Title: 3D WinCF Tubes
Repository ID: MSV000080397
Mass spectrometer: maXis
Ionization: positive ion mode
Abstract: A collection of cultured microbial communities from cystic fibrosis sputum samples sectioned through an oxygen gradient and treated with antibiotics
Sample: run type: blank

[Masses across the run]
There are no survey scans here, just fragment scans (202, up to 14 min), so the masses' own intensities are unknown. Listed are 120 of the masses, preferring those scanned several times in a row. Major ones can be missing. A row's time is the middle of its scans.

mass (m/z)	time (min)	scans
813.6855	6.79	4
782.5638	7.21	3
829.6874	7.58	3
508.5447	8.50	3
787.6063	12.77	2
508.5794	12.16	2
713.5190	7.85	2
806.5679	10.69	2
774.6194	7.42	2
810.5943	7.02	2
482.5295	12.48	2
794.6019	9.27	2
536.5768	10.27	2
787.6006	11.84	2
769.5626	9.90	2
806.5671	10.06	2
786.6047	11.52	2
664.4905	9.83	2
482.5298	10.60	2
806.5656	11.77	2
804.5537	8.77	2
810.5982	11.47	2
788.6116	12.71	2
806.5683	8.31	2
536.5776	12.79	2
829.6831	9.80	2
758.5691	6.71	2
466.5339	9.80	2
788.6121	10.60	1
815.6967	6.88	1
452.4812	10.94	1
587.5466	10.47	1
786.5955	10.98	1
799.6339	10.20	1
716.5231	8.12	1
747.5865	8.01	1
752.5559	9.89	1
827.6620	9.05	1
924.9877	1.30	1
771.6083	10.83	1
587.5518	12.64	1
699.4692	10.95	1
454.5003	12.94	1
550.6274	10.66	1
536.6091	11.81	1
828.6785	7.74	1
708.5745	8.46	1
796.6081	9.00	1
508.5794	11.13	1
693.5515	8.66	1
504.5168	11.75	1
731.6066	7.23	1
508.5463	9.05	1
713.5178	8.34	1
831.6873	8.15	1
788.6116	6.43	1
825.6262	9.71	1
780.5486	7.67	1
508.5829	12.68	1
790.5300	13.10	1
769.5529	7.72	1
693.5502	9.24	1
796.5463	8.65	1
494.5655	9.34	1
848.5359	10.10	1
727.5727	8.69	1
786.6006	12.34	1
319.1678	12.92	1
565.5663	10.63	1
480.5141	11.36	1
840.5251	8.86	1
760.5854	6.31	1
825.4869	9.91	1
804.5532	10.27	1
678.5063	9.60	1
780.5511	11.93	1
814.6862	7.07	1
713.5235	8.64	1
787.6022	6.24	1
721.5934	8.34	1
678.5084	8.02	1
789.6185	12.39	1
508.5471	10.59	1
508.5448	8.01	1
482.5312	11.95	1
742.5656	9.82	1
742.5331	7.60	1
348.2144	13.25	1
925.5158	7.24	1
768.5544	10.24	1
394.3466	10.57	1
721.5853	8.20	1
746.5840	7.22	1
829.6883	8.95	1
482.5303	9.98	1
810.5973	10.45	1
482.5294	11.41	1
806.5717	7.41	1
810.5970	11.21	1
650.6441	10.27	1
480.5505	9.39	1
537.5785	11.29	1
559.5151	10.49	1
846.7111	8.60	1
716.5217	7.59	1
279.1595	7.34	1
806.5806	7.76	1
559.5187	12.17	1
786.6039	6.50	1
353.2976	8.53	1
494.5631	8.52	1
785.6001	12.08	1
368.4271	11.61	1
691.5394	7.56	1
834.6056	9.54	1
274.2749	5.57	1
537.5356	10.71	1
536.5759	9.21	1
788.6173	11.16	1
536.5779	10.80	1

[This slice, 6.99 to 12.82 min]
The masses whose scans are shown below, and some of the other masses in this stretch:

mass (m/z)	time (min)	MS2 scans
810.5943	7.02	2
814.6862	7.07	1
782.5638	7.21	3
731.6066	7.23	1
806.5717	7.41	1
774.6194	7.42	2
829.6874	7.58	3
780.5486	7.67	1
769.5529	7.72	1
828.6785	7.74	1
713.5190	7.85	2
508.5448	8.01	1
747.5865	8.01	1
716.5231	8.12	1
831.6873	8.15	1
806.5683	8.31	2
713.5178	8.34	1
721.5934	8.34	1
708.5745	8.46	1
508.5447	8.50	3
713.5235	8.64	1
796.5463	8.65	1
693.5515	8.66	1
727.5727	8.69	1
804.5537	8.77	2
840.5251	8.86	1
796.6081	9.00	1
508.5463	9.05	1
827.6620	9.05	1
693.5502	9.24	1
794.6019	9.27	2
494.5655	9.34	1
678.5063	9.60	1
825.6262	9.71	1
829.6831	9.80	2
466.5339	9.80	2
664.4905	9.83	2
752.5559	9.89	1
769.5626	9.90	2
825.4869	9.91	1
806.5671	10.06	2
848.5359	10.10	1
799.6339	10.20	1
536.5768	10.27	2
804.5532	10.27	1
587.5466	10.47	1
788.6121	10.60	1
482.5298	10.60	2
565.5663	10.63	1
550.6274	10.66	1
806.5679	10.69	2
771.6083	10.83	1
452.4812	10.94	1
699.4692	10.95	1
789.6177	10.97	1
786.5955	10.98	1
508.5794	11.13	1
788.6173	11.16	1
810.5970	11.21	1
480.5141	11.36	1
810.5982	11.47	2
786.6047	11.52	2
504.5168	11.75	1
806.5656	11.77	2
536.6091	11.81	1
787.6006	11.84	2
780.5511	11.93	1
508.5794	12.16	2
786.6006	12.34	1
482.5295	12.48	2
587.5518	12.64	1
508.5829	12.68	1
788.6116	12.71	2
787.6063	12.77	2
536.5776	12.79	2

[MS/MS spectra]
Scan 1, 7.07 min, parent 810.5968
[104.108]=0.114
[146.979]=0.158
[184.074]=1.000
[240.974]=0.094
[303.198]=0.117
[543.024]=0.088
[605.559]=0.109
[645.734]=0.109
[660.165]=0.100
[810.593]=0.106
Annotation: Probably PC 38:4, C46H84NO8P, as [M+H]+.
Annotated peaks:
  m/z 104.108 C5H14NO+

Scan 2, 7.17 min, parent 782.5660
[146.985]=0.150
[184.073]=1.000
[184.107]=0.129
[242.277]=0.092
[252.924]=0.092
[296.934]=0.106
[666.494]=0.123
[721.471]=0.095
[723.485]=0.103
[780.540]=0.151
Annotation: Probably PC 36:4, C44H80NO8P, as [M+H]+.
Annotated peaks:
  m/z 146.985 C4H4O4P+

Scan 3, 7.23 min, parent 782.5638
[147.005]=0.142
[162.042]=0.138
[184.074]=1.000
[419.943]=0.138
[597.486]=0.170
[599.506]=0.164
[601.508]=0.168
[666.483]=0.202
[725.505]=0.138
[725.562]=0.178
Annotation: Tentatively the lipid PC 36:4 (C44H80NO8P, [M+H]+). A better scan would help confirm this.
Annotated peaks:
  m/z 725.505 C41H74O8P+
  m/z 666.483 C38H69NO6P+
  m/z 147.005 CH8O6P+

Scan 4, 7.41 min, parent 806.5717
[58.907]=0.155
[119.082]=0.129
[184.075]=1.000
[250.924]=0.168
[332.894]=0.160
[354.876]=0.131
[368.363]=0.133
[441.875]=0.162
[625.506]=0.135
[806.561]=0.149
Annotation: Tentatively the lipid PC 38:6 (C46H80NO8P, [M+H]+).

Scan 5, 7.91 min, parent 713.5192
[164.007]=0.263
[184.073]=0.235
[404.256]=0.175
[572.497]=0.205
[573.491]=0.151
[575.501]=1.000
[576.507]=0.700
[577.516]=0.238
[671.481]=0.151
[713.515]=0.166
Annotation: Neutral losses: C2H8NO4P to 572.497. No confident formula. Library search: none.

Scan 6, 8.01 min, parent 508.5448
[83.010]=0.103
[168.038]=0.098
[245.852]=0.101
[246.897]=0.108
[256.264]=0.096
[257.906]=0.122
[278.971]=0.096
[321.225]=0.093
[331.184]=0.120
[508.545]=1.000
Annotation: Ion formula probably C34H70NO+.

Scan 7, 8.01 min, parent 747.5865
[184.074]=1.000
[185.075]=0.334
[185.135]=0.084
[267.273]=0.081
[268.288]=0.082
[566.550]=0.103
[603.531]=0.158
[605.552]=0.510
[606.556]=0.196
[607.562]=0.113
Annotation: No confident formula. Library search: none.

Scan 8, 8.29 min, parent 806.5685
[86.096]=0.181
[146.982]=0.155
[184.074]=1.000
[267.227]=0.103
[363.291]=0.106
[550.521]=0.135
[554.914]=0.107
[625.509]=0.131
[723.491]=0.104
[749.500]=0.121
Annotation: Likely formula C46H80NO8P ([M+H]+, ion C46H81NO8P+). Likely class: Glycerophospholipids.
Annotated peaks:
  m/z 723.491 C41H72O8P+
  m/z 550.521 C35H68NO3+
  m/z 86.096 C5H12N+

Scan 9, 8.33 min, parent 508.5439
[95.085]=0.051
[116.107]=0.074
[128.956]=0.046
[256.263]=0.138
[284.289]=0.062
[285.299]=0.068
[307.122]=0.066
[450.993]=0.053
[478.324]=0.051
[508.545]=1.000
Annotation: Ion formula probably C34H70NO+.

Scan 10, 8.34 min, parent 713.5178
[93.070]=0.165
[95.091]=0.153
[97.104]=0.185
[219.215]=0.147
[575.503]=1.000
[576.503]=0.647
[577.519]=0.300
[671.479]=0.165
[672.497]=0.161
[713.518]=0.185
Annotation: Fragments with one fitting formula: 93.070 C7H9+. No confident formula. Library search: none.

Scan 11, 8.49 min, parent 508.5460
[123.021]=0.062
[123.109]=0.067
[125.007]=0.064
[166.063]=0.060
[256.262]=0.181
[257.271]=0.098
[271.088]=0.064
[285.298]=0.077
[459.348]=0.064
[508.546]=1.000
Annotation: Ion formula probably C34H70NO+. A better scan would help confirm this.

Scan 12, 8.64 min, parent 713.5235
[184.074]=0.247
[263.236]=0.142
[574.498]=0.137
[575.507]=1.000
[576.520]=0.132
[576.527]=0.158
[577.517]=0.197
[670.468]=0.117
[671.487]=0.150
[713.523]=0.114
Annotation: No confident formula. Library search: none.

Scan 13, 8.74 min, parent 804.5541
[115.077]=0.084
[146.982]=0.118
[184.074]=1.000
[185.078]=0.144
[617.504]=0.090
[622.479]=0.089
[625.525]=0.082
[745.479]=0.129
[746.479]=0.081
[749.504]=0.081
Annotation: Likely formula C46H78NO8P ([M+H]+, ion C46H79NO8P+). Likely class: Glycerophospholipids.
Annotated peaks:
  m/z 749.504 C43H74O8P+
  m/z 746.479 C42H69NO8P+
  m/z 745.479 C43H70O8P+
  m/z 617.504 C39H70O3P+
  m/z 146.982 C4H4O4P+

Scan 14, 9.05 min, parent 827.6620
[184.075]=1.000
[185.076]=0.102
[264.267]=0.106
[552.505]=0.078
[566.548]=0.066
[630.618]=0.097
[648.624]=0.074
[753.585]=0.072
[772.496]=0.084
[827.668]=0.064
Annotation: Ion formula probably C47H92N2O7P+.
Annotated peaks:
  m/z 827.668 precursor
  m/z 753.585 C43H82N2O6P+
  m/z 630.618 C42H80NO2+
  m/z 566.548 C36H72NO3+
  m/z 264.267 C18H34N+

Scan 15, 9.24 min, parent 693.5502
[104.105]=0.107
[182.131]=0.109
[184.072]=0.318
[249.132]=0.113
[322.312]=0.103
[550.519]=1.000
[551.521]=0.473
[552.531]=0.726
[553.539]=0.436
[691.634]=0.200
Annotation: Neutral losses: C2H8NO4P to 552.531. Fragments with one fitting formula: 104.105 C5H14NO+. No confident formula. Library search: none.

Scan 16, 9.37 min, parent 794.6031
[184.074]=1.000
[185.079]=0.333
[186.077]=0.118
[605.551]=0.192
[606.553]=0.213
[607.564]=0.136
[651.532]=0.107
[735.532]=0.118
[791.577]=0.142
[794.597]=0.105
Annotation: Probably PC O-38:5, C46H84NO7P, as [M+H]+.
Annotated peaks:
  m/z 794.597 precursor
  m/z 735.532 C43H76O7P+
  m/z 607.564 C39H75O4+
  m/z 606.553 C35H77NO4P+
  m/z 605.551 C39H73O4+

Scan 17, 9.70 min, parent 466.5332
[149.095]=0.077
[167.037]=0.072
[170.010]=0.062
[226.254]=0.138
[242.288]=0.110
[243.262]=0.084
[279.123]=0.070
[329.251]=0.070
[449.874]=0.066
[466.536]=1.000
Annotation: Ion formula probably C32H68N+.

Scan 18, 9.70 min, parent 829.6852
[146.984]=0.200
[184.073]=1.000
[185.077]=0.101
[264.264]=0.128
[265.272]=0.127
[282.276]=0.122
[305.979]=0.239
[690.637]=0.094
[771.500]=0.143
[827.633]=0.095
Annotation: Ion formula probably C47H94N2O7P+. A better scan would help confirm this.
Annotated peaks:
  m/z 690.637 C44H84NO4+
  m/z 282.276 C18H36NO+
  m/z 146.984 C4H4O4P+

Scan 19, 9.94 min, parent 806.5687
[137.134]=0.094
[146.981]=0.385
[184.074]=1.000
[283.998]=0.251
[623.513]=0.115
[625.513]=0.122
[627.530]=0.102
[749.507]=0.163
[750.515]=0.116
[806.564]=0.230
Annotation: Probably PC 38:6, C46H80NO8P, as [M+H]+.
Annotated peaks:
  m/z 806.564 precursor
  m/z 749.507 C43H74O8P+
  m/z 627.530 C41H71O4+

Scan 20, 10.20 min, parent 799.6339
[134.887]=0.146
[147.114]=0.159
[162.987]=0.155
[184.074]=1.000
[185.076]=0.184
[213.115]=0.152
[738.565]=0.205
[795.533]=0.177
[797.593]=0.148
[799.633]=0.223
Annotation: Ion formula probably C45H88N2O7P+.

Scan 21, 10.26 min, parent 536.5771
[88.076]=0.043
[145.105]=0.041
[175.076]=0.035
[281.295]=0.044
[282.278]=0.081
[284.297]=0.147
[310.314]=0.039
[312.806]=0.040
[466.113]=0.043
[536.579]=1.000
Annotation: Ion formula probably C36H74NO+. A better scan would help confirm this.

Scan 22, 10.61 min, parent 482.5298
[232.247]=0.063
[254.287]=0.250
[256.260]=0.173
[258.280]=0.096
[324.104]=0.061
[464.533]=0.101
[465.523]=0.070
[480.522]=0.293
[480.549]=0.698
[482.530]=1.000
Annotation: Ion formula probably C32H68NO+. A better scan would help confirm this.

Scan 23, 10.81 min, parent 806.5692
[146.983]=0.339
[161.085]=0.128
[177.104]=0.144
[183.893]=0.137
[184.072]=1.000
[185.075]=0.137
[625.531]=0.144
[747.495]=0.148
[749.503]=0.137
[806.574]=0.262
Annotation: Probably PC 38:6, C46H80NO8P, as [M+H]+.
Annotated peaks:
  m/z 806.574 precursor
  m/z 749.503 C43H74O8P+
  m/z 747.495 C43H72O8P+
  m/z 146.983 C4H4O4P+

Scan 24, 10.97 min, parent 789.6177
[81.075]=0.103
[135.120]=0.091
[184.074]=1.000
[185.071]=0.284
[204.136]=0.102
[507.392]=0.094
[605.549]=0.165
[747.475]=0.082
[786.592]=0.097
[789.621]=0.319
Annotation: Ion formula probably C44H87NO8P+. What was isolated is the M+1 isotope of that ion.

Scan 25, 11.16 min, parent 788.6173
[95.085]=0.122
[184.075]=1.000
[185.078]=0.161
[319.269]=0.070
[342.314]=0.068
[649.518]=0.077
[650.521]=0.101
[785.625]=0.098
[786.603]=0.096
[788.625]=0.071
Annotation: Fragments are those of a phosphatidylcholine. Mass fits PC 36:1, C44H86NO8P, as [M+H]+.
Annotated peaks:
  m/z 649.518 C36H74O7P+
  m/z 342.314 C24H40N+
  m/z 95.085 C7H11+

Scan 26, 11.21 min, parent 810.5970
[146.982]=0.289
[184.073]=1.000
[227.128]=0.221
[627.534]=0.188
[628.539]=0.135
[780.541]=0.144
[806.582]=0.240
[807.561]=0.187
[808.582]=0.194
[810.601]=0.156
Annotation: Elutes with scan 25, and together they fit one molecule, C44H86NO8P, as [M+H]+ there and [M+Na]+ here. So this ion is probably C44H86NNaO8P+.
Annotated peaks:
  m/z 810.601 precursor
  m/z 227.128 C12H19O4+
  m/z 146.982 C2H5NaO4P+

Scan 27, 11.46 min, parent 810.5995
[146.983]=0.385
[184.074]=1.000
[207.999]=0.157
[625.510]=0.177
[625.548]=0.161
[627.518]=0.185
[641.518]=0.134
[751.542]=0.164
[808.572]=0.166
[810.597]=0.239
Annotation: Probably PC 38:4, C46H84NO8P, as [M+H]+.
Annotated peaks:
  m/z 810.597 precursor
  m/z 625.510 C34H74O7P+
  m/z 207.999 C5H7NO6P+
  m/z 146.983 C4H4O4P+

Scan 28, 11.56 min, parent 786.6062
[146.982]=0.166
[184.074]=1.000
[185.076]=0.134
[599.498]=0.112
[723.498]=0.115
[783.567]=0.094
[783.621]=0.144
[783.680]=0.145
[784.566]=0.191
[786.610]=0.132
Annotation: Ion formula C44H85NO8P+; adduct and structure open. Likely class: Glycerophospholipids. A better scan would help confirm this.

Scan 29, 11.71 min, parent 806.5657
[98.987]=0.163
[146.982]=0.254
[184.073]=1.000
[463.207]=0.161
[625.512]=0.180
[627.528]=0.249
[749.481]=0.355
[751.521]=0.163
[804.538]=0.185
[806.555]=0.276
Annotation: Tentatively the lipid PC 38:6 (C46H80NO8P, [M+H]+).
Annotated peaks:
  m/z 751.521 C43H76O8P+

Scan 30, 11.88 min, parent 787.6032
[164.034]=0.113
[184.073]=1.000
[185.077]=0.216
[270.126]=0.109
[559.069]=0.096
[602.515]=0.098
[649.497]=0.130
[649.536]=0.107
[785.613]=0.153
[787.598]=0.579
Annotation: Ion formula probably C43H84N2O8P+.
Annotated peaks:
  m/z 787.598 precursor
  m/z 602.515 C38H68NO4+
  m/z 164.034 C8H6NO3+

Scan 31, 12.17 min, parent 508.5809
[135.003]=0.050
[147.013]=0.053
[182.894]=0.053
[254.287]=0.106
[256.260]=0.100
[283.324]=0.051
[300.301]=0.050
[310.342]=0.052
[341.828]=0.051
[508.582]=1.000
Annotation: Ion formula probably C35H74N+. A better scan would help confirm this.

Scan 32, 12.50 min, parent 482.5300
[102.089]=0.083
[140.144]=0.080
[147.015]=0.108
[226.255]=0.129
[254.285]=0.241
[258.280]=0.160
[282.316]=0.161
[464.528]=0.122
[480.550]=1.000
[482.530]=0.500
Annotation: Fragments with one fitting formula: 140.144 C9H18N+. No confident formula. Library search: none.

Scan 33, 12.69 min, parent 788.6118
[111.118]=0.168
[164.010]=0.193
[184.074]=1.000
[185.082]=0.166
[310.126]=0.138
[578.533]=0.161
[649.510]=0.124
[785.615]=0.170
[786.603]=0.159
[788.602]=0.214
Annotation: Tentatively the lipid PC 36:1 (C44H86NO8P, [M+H]+).
Annotated peaks:
  m/z 649.510 C36H74O7P+
  m/z 164.010 C4H7NO4P+

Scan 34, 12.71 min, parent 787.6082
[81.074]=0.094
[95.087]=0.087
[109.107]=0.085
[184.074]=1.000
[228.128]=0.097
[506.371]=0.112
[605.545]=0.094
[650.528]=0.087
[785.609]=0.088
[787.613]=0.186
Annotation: Tentatively the lipid SM 42:6;O2 (C47H85N2O6P, [M+H-H2O]+). A better scan would help confirm this.
Annotated peaks:
  m/z 787.613 precursor
  m/z 506.371 C30H53NO3P+

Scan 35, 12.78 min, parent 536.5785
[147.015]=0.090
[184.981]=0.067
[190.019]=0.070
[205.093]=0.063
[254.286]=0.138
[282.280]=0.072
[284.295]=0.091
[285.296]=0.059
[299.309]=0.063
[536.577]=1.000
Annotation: Ion formula probably C36H74NO+. A better scan would help confirm this.

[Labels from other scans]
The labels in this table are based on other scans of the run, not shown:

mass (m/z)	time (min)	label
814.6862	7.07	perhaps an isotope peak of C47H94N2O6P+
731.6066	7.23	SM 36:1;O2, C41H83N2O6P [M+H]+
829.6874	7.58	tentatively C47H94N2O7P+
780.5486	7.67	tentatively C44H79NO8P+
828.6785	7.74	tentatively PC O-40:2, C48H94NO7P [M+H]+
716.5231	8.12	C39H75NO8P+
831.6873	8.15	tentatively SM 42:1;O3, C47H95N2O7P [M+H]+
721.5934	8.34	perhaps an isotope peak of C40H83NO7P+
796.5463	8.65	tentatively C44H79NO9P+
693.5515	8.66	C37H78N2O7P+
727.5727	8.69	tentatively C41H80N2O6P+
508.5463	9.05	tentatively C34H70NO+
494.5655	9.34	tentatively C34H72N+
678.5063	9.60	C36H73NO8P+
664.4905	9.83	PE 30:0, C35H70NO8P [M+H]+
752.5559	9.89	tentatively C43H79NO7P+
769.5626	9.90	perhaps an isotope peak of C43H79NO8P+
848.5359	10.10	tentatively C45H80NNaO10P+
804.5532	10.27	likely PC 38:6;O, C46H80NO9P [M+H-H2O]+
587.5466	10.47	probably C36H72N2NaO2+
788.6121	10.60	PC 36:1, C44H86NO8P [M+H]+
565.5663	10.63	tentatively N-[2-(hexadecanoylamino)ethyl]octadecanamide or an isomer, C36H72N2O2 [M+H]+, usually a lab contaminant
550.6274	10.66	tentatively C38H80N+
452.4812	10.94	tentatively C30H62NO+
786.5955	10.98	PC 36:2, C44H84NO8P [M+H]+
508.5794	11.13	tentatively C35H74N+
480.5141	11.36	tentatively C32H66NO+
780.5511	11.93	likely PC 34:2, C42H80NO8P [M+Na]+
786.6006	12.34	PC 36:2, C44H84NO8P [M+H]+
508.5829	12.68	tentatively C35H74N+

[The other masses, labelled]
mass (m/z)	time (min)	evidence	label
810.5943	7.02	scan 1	likely PC 38:4, C46H84NO8P [M+H]+
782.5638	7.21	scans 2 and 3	likely PC 36:4, C44H80NO8P [M+H]+
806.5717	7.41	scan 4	tentatively PC 38:6, C46H80NO8P [M+H]+
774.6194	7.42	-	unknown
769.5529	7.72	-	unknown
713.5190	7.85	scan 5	unknown
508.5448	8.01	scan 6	tentatively C34H70NO+
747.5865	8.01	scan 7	unknown
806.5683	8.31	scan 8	probably C46H80NO8P [M+H]+
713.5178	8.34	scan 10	unknown
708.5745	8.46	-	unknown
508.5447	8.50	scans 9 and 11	tentatively C34H70NO+
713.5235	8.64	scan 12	unknown
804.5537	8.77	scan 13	probably C46H78NO8P [M+H]+
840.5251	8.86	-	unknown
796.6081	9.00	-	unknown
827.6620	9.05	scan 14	tentatively C47H92N2O7P+
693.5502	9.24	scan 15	unknown
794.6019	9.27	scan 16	likely PC O-38:5, C46H84NO7P [M+H]+
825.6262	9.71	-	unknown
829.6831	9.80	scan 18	tentatively C47H94N2O7P+
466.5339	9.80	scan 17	tentatively C32H68N+
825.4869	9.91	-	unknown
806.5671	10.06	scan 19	likely PC 38:6, C46H80NO8P [M+H]+
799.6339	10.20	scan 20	tentatively C45H88N2O7P+
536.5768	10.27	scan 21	tentatively C36H74NO+
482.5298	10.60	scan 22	tentatively C32H68NO+
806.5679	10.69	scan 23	likely PC 38:6, C46H80NO8P [M+H]+
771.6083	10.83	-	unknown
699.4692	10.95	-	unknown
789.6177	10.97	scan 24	perhaps an isotope peak of C44H87NO8P+
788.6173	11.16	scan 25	PC 36:1, C44H86NO8P [M+H]+
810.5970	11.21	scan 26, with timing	probably [M+Na]+ of the molecule that gives 788.6173 (PC 36:1)
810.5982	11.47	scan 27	likely PC 38:4, C46H84NO8P [M+H]+
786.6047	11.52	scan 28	probably C44H85NO8P+
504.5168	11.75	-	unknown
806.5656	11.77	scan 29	tentatively PC 38:6, C46H80NO8P [M+H]+
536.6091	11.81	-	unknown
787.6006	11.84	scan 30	tentatively C43H84N2O8P+
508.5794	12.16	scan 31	tentatively C35H74N+
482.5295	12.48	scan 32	unknown
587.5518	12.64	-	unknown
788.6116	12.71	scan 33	tentatively PC 36:1, C44H86NO8P [M+H]+
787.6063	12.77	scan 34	tentatively SM 42:6;O2, C47H85N2O6P [M+H-H2O]+
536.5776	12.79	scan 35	tentatively C36H74NO+

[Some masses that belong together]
- At 11.16 min, 2 masses probably come from one molecule, PC 36:1 (C44H86NO8P): 788.6173 [M+H]+ and 810.5970 [M+Na]+.